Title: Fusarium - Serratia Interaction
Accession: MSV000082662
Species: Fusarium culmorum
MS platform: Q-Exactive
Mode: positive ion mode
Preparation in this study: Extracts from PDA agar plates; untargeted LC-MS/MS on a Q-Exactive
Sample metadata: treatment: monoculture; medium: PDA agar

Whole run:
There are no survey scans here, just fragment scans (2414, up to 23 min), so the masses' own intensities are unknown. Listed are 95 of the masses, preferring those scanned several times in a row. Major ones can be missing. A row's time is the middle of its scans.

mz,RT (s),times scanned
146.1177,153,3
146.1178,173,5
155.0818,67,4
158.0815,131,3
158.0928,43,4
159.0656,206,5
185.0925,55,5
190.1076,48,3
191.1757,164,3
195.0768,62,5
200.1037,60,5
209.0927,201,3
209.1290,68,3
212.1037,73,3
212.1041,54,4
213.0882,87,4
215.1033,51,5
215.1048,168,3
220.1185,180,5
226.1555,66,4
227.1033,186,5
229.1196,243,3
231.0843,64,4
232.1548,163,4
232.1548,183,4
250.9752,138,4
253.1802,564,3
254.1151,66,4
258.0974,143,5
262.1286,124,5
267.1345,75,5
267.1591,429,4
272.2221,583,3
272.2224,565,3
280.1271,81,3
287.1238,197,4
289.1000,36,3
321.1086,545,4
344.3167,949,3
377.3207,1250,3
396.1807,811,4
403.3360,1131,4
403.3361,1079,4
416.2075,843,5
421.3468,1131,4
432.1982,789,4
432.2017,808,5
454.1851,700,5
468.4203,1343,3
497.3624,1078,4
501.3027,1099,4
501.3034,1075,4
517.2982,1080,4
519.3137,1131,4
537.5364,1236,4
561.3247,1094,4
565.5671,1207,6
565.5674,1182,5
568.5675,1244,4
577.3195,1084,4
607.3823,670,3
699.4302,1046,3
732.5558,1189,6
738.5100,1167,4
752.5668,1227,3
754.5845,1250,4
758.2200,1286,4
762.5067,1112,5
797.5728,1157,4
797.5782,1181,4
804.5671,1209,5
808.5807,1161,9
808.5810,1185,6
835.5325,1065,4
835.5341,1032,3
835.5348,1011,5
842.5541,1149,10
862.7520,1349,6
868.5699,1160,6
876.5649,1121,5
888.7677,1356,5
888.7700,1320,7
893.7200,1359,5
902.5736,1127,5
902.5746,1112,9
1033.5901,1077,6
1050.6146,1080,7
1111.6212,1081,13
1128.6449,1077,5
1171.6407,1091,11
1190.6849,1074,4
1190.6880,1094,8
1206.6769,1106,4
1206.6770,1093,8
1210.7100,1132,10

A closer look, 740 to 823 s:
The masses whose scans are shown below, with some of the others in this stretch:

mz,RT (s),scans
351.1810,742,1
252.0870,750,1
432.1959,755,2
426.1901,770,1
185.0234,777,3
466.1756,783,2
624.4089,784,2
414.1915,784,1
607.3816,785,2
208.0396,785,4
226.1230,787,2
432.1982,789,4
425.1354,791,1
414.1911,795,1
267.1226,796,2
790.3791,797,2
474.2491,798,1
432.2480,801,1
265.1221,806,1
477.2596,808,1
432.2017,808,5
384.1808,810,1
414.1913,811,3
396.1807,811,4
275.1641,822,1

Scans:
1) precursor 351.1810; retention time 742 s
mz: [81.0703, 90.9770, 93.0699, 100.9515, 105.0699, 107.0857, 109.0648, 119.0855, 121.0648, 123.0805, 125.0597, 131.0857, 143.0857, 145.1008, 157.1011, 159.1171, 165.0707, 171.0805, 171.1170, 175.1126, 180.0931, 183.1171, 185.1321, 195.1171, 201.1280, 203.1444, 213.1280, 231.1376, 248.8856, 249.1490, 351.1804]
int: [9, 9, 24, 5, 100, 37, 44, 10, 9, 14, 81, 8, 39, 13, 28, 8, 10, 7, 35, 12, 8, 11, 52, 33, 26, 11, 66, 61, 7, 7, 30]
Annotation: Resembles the [M+H]+ spectrum of Diacetoxyscirpenol (CC(=O)OCC12CCC(C)=CC1OC1C(O)C(OC(C)=O)C2(C)C12CO2, m/z 367.1751); the precursor differs by -O. So [M+H]+ of C19H26O6. Treat the relationship as a lead only.
Peak assignments: 81.0703 = C6H9+ | 93.0699 = C7H9+ | 105.0699 = C8H9+ | 107.0857 = C8H11+ | 109.0648 = C7H9O+ | 119.0855 = C9H11+ | 121.0648 = C8H9O+ | 123.0805 = C8H11O+ | 125.0597 = C7H9O2+ | 131.0857 = C10H11+ | 143.0857 = C11H11+ | 145.1008 = C11H13+ | 157.1011 = C12H13+ | 159.1171 = C12H15+ | 171.1170 = C13H15+ | 175.1126 = C12H15O+ | 183.1171 = C14H15+ | 185.1321 = C14H17+ | 201.1280 = C14H17O+ | 213.1280 = C15H17O+ | 231.1376 = C15H19O2+ | 249.1490 = C15H21O3+ | 351.1804 = precursor

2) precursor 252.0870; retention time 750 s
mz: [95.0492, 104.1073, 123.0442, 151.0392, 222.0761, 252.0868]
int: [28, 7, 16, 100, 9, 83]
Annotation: Composition C12H14NO5+; not identified further. Estimated probability 0.97.
Peak assignments: 95.0492 = C6H7O+ | 123.0442 = C7H7O2+ | 151.0392 = C8H7O3+ | 222.0761 = C11H12NO4+ (loss of CH2O) | 252.0868 = precursor

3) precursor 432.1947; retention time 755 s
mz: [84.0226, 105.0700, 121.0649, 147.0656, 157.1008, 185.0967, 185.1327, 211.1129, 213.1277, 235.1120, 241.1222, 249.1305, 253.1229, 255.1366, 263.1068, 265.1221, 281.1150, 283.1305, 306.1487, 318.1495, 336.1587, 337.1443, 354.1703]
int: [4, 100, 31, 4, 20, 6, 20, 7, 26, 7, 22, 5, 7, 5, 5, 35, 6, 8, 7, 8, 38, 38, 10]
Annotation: Low-mass fragments fit 157.1008 C12H13+, 121.0649 C8H9O+, 105.0700 C8H9+. Tentative formulas, best first: C22H30N3O4S+, score 0.11. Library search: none.

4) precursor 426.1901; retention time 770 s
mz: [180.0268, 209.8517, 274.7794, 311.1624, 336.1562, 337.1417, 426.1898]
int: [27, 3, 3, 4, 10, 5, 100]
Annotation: Tentative formulas, best first: C17H33NO9P+, score 0.20. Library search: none.

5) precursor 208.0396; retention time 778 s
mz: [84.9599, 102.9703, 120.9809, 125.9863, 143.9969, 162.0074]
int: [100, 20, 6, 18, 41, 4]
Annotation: Reads as calcium adduct ion (CaC7H10N3O2+). Estimated probability 0.80.

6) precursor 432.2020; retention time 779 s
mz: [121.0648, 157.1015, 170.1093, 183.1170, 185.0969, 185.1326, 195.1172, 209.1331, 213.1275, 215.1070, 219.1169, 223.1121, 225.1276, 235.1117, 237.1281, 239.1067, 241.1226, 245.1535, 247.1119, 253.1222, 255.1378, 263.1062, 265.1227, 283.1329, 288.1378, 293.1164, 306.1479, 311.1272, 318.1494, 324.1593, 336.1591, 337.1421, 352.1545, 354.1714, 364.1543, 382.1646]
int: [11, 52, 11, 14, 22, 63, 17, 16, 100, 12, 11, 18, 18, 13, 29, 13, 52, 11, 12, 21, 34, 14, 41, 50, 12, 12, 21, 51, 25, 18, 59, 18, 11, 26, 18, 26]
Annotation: Reads as calcium adduct ion (CaC17H34N3O7+). Estimated probability 0.72.

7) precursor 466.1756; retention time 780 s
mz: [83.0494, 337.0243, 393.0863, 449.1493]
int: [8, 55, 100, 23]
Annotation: Ion formula probably C19H34NO8P2+. Another ion of the same compound would help confirm this. Estimated probability 0.54.
Peak assignments: 83.0494 = C5H7O+ | 337.0243 = C11H15O8P2+ | 393.0863 = C15H23O8P2+ (loss of C4H11N) | 449.1493 = C19H31O8P2+ (loss of NH3)

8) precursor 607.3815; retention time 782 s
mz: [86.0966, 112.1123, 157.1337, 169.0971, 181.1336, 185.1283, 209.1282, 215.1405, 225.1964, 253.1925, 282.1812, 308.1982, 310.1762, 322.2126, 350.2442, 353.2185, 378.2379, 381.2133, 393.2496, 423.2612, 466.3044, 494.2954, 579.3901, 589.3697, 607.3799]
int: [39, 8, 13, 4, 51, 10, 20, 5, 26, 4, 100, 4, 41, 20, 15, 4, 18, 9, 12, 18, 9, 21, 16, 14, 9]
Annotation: Tentatively fusahexin, CC(C)CC1NC(=O)C(C)NC(=O)C(CC(C)C)NC(=O)C(CC(C)C)NC(=O)C2CCC3OC(C)C(NC1=O)C(=O)N32 or a related isomer (C30H50N6O7, [M+H]+). Estimated probability 0.52. Likely class: Carboxylic acids and derivatives.
Peak assignments: 86.0966 = C5H12N+ | 112.1123 = C7H14N+ | 157.1337 = C8H17N2O+ | 169.0971 = C8H13N2O2+ | 181.1336 = C10H17N2O+ | 185.1283 = C9H17N2O2+ | 209.1282 = C11H17N2O2+ | 225.1964 = C13H25N2O+ | 253.1925 = C14H25N2O2+ | 282.1812 = C14H24N3O3+ | 308.1982 = C16H26N3O3+ | 310.1762 = C15H24N3O4+ | 322.2126 = C17H28N3O3+ | 350.2442 = C19H32N3O3+ | 353.2185 = C17H29N4O4+ | 381.2133 = C18H29N4O5+ | 393.2496 = C20H33N4O4+ | 423.2612 = C21H35N4O5+ | 494.2954 = C24H40N5O6+ | 589.3697 = C30H49N6O6+ (loss of H2O) | 607.3799 = precursor
Possible structures for C30H50N6O7 [M+H]+ (probability): fusahexin, CC(C)CC1NC(=O)C(C)NC(=O)C(CC(C)C)NC(=O)C(CC(C)C)NC(=O)C2CCC3OC(C)C(NC1=O)C(=O)N32: 0.39 | none of these: 0.61

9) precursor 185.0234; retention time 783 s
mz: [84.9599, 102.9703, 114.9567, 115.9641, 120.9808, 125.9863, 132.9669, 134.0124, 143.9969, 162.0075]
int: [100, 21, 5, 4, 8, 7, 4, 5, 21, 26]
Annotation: Reads as calcium adduct ion (CaC5H9N2O3+). Estimated probability 0.93.

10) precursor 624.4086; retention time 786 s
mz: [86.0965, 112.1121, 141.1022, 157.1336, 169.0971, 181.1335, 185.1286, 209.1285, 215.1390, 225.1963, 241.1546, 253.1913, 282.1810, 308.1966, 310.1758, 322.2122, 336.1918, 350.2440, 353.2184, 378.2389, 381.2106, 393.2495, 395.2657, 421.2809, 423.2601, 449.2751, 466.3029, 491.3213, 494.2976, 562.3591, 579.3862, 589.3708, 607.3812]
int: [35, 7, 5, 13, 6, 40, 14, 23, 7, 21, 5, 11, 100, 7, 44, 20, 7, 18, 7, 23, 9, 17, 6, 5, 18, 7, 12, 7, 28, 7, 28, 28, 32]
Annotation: Appears at about the same time as scan 8, and the two masses fit one molecule, C30H50N6O7, as [M+H]+ there and [M+NH4]+ here. That would make the ion C30H54N7O7+.
Peak assignments: 86.0965 = C5H12N+ | 112.1121 = C7H14N+ | 141.1022 = C7H13N2O+ | 157.1336 = C8H17N2O+ | 169.0971 = C8H13N2O2+ | 181.1335 = C10H17N2O+ | 185.1286 = C9H17N2O2+ | 209.1285 = C11H17N2O2+ | 215.1390 = C10H19N2O3+ | 225.1963 = C13H25N2O+ | 241.1546 = C12H21N2O3+ | 253.1913 = C14H25N2O2+ | 282.1810 = C14H24N3O3+ | 308.1966 = C16H26N3O3+ | 310.1758 = C15H24N3O4+ | 322.2122 = C17H28N3O3+ | 350.2440 = C19H32N3O3+ | 353.2184 = C17H29N4O4+ | 378.2389 = C20H32N3O4+ | 381.2106 = C13H29N6O7+ | 393.2495 = C20H33N4O4+ | 395.2657 = C20H35N4O4+ | 421.2809 = C22H37N4O4+ | 423.2601 = C21H35N4O5+ | 449.2751 = C23H37N4O5+ | 466.3029 = C23H40N5O5+ | 494.2976 = C24H40N5O6+ | 562.3591 = C29H48N5O6+ (loss of CH6N2O) | 579.3862 = C29H51N6O6+ (loss of CH3NO) | 589.3708 = C30H49N6O6+ (loss of H2O + NH3) | 607.3812 = C30H51N6O7+ (loss of NH3)
Possible structures for C30H50N6O7 [M+NH4]+ (probability): fusahexin, CC(C)CC1NC(=O)C(C)NC(=O)C(CC(C)C)NC(=O)C(CC(C)C)NC(=O)C2CCC3OC(C)C(NC1=O)C(=O)N32: 0.23 | none of these: 0.77

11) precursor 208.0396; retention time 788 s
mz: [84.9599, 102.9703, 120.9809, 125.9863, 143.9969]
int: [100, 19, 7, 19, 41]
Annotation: Reads as calcium adduct ion (CaC7H10N3O2+). Estimated probability 0.80.

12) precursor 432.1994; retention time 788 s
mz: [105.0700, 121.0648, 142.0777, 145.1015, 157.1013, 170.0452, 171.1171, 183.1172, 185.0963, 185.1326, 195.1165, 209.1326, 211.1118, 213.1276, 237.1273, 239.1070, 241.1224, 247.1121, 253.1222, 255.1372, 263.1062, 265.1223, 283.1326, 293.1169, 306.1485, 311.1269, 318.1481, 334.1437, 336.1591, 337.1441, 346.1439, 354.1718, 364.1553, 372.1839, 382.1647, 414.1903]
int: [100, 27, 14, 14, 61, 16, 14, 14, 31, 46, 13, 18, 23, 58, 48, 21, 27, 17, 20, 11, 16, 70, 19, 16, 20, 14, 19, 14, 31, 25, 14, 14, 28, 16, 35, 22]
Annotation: Reads as calcium adduct ion (CaC17H34N3O7+). A better scan would help confirm this. Estimated probability 0.57.

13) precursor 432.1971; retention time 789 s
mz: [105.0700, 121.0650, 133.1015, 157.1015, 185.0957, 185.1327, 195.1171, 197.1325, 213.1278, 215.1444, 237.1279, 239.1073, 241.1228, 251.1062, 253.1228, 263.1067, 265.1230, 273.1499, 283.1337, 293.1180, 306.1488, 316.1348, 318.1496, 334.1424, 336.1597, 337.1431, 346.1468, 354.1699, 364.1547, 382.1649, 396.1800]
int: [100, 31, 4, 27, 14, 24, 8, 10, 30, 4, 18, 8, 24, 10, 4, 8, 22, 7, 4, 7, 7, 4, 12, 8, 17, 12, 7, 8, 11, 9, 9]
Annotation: Low-mass fragments fit 157.1015 C12H13+, 121.0650 C8H9O+, 105.0700 C8H9+. Tentative formulas, best first: C27H27FNO3+, score 0.14. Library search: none.

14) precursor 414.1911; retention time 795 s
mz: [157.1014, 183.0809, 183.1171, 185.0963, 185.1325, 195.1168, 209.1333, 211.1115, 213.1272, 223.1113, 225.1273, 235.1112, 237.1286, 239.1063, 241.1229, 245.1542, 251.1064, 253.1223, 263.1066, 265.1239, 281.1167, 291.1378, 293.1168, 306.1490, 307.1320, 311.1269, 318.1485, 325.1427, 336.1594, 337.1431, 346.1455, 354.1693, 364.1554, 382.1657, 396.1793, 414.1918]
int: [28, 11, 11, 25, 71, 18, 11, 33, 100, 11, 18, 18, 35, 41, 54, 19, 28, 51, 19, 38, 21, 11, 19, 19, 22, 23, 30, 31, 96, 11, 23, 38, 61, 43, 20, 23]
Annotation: Likely formula C23H27NO6 ([M+H]+, ion C23H28NO6+). Estimated probability 0.81.
Peak assignments: 157.1014 = C12H13+ | 183.0809 = C13H11O+ | 183.1171 = C14H15+ | 185.0963 = C13H13O+ | 185.1325 = C14H17+ | 195.1168 = C15H15+ | 209.1333 = C16H17+ | 211.1115 = C15H15O+ | 213.1272 = C15H17O+ | 223.1113 = C16H15O+ | 225.1273 = C16H17O+ | 235.1112 = C17H15O+ | 237.1286 = C17H17O+ | 239.1063 = C16H15O2+ | 241.1229 = C16H17O2+ | 245.1542 = C16H21O2+ | 251.1064 = C17H15O2+ | 253.1223 = C17H17O2+ | 263.1066 = C18H15O2+ | 265.1239 = C18H17O2+ | 281.1167 = C18H17O3+ | 291.1378 = C20H19O2+ | 293.1168 = C19H17O3+ | 306.1490 = C20H20NO2+ | 307.1320 = C20H19O3+ | 311.1269 = C19H19O4+ | 318.1485 = C21H20NO2+ | 325.1427 = C20H21O4+ (loss of C3H7NO2) | 336.1594 = C21H22NO3+ (loss of C2H6O3) | 337.1431 = C21H21O4+ (loss of C2H7NO2) | 346.1455 = C22H20NO3+ | 354.1693 = C21H24NO4+ (loss of C2H4O2) | 364.1554 = C22H22NO4+ | 382.1657 = C22H24NO5+ (loss of CH4O) | 396.1793 = C23H26NO5+ (loss of H2O) | 414.1918 = precursor
Possible structures for C23H29NO7 [M+H-H2O]+ (probability): Fusarin F, CC=C(C=C(C)C=C(C)C=CC=C(C)C(=O)C1(O)C(=O)NC2(CCO)OC21)C(=O)OC: 0.16 | none of these: 0.84

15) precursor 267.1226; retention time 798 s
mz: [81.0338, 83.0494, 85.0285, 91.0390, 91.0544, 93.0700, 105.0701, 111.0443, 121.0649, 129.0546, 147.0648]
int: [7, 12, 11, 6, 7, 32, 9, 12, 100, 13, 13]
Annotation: Composition C14H19O5+; not identified further. Estimated probability 0.99.
Peak assignments: 81.0338 = C5H5O+ | 83.0494 = C5H7O+ | 85.0285 = C4H5O2+ | 91.0390 = C3H7O3+ | 91.0544 = C7H7+ | 93.0700 = C7H9+ | 105.0701 = C8H9+ | 111.0443 = C6H7O2+ | 121.0649 = C8H9O+ | 129.0546 = C6H9O3+ | 147.0648 = C6H11O4+

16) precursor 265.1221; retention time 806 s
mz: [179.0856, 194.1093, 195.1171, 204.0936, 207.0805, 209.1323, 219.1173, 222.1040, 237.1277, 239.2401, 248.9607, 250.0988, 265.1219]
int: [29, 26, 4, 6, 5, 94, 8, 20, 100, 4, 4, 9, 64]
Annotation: Composition C18H17O2+; not identified further. Possibly formed in the source. Estimated probability 0.98.
Peak assignments: 179.0856 = C14H11+ (loss of C4H6O2) | 194.1093 = C15H14+• | 195.1171 = C15H15+ (loss of C3H2O2) | 207.0805 = C15H11O+ (loss of C3H6O) | 209.1323 = C16H17+ (loss of C2O2) | 219.1173 = C17H15+ (loss of CH2O2) | 222.1040 = C16H14O+• | 237.1277 = C17H17O+ (loss of CO) | 265.1219 = precursor

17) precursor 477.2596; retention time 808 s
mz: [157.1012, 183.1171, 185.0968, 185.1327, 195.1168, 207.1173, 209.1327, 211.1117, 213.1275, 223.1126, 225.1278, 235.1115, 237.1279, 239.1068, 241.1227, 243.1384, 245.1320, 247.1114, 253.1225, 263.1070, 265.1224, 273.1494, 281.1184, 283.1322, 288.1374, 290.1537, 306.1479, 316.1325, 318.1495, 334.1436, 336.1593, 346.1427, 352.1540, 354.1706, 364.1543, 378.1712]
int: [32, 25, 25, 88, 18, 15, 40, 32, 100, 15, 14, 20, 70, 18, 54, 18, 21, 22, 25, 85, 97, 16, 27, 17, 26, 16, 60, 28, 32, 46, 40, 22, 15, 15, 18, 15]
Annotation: Low-mass fragments fit 157.1012 C12H13+. Formula: undetermined. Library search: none.

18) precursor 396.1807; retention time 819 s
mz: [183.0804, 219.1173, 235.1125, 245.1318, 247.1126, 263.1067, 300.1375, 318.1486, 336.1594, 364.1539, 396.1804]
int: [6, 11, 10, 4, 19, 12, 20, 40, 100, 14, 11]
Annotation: Composition C23H26NO5+; not identified further. Estimated probability 1.00.
Peak assignments: 183.0804 = C13H11O+ | 219.1173 = C17H15+ | 235.1125 = C17H15O+ | 245.1318 = C19H17+ | 247.1126 = C18H15O+ | 263.1067 = C18H15O2+ | 300.1375 = C21H18NO+ | 318.1486 = C21H20NO2+ (loss of C2H6O3) | 336.1594 = C21H22NO3+ (loss of C2H4O2) | 364.1539 = C22H22NO4+ (loss of CH4O) | 396.1804 = precursor

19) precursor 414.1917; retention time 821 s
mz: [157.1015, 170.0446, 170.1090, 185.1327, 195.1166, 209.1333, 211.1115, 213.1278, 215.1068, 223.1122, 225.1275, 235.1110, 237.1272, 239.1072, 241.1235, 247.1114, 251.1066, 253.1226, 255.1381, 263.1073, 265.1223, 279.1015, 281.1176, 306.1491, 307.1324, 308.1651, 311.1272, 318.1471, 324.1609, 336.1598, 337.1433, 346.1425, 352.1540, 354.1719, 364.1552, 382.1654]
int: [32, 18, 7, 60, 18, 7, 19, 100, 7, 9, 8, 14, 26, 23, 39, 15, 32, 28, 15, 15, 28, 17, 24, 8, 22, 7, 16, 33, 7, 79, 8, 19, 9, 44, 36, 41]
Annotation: Composition C23H28NO6+; not identified further. Estimated probability 1.00.
Peak assignments: 157.1015 = C12H13+ | 170.0446 = C7H8NO4+ | 185.1327 = C14H17+ | 195.1166 = C15H15+ | 209.1333 = C16H17+ | 211.1115 = C15H15O+ | 213.1278 = C15H17O+ | 215.1068 = C14H15O2+ | 223.1122 = C16H15O+ | 225.1275 = C16H17O+ | 235.1110 = C17H15O+ | 237.1272 = C17H17O+ | 239.1072 = C16H15O2+ | 241.1235 = C16H17O2+ | 247.1114 = C18H15O+ | 251.1066 = C17H15O2+ | 253.1226 = C17H17O2+ | 255.1381 = C17H19O2+ | 263.1073 = C18H15O2+ | 265.1223 = C18H17O2+ | 279.1015 = C18H15O3+ | 281.1176 = C18H17O3+ | 306.1491 = C20H20NO2+ | 307.1324 = C20H19O3+ | 308.1651 = C20H22NO2+ | 311.1272 = C19H19O4+ | 318.1471 = C18H22O5+• | 324.1609 = C20H22NO3+ (loss of C3H6O3) | 336.1598 = C21H22NO3+ (loss of C2H6O3) | 337.1433 = C21H21O4+ (loss of C2H7NO2) | 346.1425 = C22H20NO3+ | 352.1540 = C21H22NO4+ (loss of C2H6O2) | 354.1719 = C21H24NO4+ (loss of C2H4O2) | 364.1552 = C22H22NO4+ | 382.1654 = C22H24NO5+ (loss of CH4O)

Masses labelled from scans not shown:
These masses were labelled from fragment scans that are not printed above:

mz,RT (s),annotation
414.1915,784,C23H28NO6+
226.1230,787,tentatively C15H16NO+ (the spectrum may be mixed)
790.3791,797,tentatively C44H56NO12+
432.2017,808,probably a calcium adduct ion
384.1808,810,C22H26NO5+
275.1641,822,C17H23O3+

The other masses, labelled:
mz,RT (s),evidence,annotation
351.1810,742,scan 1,probably C19H26O6 [M+H]+
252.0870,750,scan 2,C12H14NO5+
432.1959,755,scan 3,unknown
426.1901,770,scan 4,unknown
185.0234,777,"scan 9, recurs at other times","probably a calcium adduct ion (perhaps background, or a peak's tail)"
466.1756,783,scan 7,tentatively C19H34NO8P2+
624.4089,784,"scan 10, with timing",probably [M+NH4]+ of the molecule that gives 607.3816 (tentatively fusahexin or an isomer)
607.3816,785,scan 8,"tentatively fusahexin or an isomer, C30H50N6O7 [M+H]+"
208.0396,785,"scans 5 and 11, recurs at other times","probably a calcium adduct ion (perhaps background, or a peak's tail)"
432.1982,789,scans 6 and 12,probably a calcium adduct ion
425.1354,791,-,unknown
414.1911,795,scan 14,probably C23H27NO6 [M+H]+
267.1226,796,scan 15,C14H19O5+
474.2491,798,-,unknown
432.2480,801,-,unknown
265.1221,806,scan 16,C18H17O2+
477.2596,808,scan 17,unknown
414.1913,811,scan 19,C23H28NO6+
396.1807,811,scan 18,C23H26NO5+

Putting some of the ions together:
- At 785 s, 2 masses probably come from one molecule, tentatively fusahexin or an isomer (C30H50N6O7): 607.3816 [M+H]+ and 624.4089 [M+NH4]+.